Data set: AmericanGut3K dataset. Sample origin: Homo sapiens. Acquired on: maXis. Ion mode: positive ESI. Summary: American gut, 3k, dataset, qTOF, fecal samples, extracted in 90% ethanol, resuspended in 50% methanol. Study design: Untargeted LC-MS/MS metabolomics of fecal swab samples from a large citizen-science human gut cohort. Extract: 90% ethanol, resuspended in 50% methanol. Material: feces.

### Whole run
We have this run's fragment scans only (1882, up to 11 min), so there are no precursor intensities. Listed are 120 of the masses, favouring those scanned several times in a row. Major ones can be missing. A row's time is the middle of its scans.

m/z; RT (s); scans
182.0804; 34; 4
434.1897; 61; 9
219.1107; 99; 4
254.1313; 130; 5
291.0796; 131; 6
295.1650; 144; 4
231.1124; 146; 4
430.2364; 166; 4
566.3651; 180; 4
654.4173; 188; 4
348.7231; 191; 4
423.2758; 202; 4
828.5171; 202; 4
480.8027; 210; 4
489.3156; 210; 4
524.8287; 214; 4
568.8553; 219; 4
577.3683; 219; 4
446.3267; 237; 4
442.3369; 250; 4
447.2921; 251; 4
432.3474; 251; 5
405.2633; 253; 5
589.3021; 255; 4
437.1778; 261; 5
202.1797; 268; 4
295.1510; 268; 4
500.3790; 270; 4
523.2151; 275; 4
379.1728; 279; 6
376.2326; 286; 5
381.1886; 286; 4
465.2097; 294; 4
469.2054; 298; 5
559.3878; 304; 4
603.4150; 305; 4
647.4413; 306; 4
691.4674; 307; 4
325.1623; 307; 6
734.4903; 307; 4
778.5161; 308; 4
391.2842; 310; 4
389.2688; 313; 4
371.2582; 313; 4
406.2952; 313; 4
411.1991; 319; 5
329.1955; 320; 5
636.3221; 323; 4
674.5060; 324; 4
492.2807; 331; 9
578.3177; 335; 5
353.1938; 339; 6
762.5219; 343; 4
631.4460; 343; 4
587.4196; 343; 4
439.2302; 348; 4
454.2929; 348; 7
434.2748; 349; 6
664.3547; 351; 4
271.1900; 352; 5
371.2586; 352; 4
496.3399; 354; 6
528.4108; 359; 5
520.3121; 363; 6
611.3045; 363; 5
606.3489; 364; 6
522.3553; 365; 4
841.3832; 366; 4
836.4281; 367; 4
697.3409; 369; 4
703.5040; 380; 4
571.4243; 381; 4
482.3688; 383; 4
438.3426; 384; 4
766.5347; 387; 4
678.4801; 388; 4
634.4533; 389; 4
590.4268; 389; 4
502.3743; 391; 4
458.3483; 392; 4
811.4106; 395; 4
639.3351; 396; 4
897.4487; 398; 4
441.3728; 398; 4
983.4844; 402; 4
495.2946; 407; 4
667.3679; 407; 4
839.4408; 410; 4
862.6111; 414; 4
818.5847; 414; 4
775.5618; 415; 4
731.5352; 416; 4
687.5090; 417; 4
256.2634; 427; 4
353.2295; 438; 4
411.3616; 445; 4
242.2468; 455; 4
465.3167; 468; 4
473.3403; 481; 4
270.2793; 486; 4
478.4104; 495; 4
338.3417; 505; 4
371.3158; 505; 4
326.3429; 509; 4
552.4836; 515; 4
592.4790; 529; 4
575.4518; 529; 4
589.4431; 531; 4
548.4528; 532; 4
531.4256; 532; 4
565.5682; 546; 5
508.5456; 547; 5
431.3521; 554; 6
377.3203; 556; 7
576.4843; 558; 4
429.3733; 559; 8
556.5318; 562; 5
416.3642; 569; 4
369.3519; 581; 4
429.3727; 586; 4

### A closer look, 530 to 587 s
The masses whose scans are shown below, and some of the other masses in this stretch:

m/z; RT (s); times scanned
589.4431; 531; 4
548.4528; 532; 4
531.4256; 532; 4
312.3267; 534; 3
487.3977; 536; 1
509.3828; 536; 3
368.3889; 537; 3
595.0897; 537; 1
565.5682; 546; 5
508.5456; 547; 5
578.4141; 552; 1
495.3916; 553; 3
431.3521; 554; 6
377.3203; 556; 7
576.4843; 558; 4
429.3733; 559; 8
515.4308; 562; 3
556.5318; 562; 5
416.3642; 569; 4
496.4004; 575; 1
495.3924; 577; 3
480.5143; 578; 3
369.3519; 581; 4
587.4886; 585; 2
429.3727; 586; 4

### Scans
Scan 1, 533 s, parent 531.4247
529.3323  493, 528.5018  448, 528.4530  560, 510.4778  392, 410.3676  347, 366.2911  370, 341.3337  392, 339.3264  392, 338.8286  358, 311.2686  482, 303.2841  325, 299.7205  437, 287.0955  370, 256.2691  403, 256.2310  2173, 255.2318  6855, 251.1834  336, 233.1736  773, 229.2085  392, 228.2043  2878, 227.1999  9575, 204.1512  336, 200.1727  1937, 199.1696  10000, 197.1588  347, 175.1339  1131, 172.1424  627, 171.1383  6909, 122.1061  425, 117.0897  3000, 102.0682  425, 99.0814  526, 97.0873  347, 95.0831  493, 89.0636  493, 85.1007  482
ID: Best ion formula, uncertain: C30H59O7+. (p = 0.59).
Fragment ions:
  255.2318 = C16H31O2+
  233.1736 = C12H25O4+
  227.1999 = C14H27O2+
  199.1696 = C12H23O2+
  171.1383 = C10H19O2+
  117.0897 = C6H13O2+
  85.1007 = C6H13+
Possible structures for C30H58O7 [M+H]+ (probability):
  CCCCCCCCCCCC(=O)OCCOCCOCCOCCOC(=O)CCCCCCCCC: 48%
  something else: 52%

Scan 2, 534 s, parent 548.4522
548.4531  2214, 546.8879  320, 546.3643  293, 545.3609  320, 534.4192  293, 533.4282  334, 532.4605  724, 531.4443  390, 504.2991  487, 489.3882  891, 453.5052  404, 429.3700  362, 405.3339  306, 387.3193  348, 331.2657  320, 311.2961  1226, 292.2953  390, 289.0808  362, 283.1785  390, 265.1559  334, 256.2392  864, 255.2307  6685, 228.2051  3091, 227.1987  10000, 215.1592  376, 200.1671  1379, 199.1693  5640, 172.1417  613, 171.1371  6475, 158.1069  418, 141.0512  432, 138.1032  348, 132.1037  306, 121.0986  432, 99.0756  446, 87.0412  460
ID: [M+NH4]+ of C30H58O7; a weak lead is CCCCCCCCCCCC(=O)OCCOCCOCCOCCOC(=O)CCCCCCCCC or something close to it. (p = 0.53). Class: Fatty Acyls.
Fragment ions:
  548.4531 = C30H62NO7+ precursor
  255.2307 = C16H31O2+
  227.1987 = C14H27O2+
  199.1693 = C12H23O2+
  171.1371 = C10H19O2+

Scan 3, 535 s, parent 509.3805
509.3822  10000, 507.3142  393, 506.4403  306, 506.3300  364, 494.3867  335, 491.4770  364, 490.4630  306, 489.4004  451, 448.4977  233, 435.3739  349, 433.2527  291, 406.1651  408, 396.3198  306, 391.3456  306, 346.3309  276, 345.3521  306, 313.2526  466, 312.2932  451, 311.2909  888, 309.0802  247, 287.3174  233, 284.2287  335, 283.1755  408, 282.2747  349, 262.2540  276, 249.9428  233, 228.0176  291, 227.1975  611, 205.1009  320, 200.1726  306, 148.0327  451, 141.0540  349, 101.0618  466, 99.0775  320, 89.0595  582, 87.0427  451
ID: Best ion formula, uncertain: C30H53O6+. This scan alone may not settle the call.

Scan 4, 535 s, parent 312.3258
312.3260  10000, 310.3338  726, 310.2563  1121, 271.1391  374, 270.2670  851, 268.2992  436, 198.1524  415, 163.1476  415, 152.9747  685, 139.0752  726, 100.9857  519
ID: Best ion formula, uncertain: C20H42NO+. This scan alone may not settle the call.

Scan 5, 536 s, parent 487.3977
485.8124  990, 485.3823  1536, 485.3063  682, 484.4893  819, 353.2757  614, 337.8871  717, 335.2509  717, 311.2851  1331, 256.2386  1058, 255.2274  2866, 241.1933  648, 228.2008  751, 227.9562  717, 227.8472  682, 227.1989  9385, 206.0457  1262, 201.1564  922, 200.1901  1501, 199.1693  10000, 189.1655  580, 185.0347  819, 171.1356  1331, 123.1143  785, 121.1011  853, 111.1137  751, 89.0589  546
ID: Best ion formula, uncertain: C28H55O6+. (p = 0.61).
Fragment ions:
  241.1933 = C18H25+
  227.1989 = C14H27O2+
  199.1693 = C12H23O2+
  121.1011 = C9H13+

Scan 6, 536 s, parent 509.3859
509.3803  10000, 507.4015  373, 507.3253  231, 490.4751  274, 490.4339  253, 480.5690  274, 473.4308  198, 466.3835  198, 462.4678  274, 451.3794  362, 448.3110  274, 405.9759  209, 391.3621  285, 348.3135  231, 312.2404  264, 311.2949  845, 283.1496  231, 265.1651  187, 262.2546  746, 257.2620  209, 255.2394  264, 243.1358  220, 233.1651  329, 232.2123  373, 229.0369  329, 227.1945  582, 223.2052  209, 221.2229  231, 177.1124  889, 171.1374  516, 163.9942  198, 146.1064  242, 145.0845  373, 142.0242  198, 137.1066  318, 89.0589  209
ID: Best ion formula, uncertain: C30H53O6+. This scan alone may not settle the call.

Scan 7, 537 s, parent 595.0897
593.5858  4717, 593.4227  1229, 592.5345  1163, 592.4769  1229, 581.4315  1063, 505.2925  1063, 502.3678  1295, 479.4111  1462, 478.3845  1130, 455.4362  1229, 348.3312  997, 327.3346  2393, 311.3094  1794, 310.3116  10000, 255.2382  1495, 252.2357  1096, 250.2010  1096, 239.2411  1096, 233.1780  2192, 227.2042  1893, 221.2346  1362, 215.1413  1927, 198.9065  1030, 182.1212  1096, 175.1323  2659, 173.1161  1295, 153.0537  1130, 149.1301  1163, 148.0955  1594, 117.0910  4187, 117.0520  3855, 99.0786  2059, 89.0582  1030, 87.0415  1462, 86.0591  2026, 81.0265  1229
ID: Small ions: 148.0955 C6H14NO3+, 117.0910 C6H13O2+, 86.0591 C4H8NO+. Formula: undetermined. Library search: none.

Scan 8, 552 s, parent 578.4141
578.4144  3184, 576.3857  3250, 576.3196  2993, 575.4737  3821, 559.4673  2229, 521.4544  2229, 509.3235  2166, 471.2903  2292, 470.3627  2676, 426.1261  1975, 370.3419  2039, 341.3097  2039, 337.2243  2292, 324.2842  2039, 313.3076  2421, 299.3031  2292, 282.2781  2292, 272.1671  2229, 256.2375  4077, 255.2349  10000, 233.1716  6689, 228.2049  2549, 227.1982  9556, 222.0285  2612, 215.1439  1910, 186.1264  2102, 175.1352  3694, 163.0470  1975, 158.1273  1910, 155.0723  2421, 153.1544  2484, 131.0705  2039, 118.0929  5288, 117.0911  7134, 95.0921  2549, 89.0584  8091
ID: Small ions: 158.1273 C7H16N3O+, 131.0705 C6H11O3+, 117.0911 C6H13O2+, 89.0584 C4H9O2+. Formula: undetermined. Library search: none.

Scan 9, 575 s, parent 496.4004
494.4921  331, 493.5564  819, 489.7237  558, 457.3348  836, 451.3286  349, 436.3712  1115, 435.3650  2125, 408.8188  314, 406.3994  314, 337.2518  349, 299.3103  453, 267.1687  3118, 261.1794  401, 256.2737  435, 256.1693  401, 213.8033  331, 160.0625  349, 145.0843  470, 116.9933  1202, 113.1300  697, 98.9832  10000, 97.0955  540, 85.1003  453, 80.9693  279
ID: Best ion formula, uncertain: C29H54NO5+. Some main peaks are unassigned, so the spectrum may be mixed.

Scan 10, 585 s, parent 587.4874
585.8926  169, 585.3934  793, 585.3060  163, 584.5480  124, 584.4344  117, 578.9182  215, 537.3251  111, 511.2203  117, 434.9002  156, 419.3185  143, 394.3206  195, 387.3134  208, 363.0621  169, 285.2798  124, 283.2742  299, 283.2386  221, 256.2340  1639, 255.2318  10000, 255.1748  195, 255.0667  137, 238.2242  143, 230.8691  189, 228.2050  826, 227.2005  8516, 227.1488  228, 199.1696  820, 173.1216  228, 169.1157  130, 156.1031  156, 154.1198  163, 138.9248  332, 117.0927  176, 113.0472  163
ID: Best ion formula, uncertain: C34H67O7+. This scan alone may not settle the call. (p = 0.81).
Fragment ions:
  255.2318 = C16H31O2+
  227.2005 = C14H27O2+
  199.1696 = C12H23O2+

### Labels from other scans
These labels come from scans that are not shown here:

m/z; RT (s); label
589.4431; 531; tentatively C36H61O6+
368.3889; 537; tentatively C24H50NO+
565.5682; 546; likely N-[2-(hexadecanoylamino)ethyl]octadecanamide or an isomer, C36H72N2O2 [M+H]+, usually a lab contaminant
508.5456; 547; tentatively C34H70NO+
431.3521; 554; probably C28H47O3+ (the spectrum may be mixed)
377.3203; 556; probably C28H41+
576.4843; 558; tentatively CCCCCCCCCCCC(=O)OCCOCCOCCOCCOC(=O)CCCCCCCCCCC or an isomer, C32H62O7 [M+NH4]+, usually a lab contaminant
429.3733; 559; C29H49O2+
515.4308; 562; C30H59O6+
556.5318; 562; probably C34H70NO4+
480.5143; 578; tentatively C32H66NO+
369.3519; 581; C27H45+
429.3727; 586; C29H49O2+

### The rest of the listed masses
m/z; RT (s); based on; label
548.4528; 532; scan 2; tentatively CCCCCCCCCCCC(=O)OCCOCCOCCOCCOC(=O)CCCCCCCCC or an isomer, C30H58O7 [M+NH4]+, usually a lab contaminant
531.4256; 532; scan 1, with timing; probably [M+H]+ of the molecule that gives 548.4528 (tentatively CCCCCCCCCCCC(=O)OCCOCCOCCOCCOC(=O)CCCCCCCCC or an isomer), usually a lab contaminant
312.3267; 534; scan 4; tentatively C20H42NO+
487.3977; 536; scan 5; tentatively C28H55O6+
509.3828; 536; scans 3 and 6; tentatively C30H53O6+
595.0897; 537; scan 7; no label
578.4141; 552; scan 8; no label
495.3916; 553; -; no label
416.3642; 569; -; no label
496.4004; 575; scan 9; tentatively C29H54NO5+ (the spectrum may be mixed)
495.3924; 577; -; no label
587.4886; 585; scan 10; tentatively C34H67O7+

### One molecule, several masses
- At 532 s, 2 masses probably come from one molecule, tentatively CCCCCCCCCCCC(=O)OCCOCCOCCOCCOC(=O)CCCCCCCCC or an isomer (C30H58O7), usually a lab contaminant: 548.4528 [M+NH4]+ and 531.4256 [M+H]+.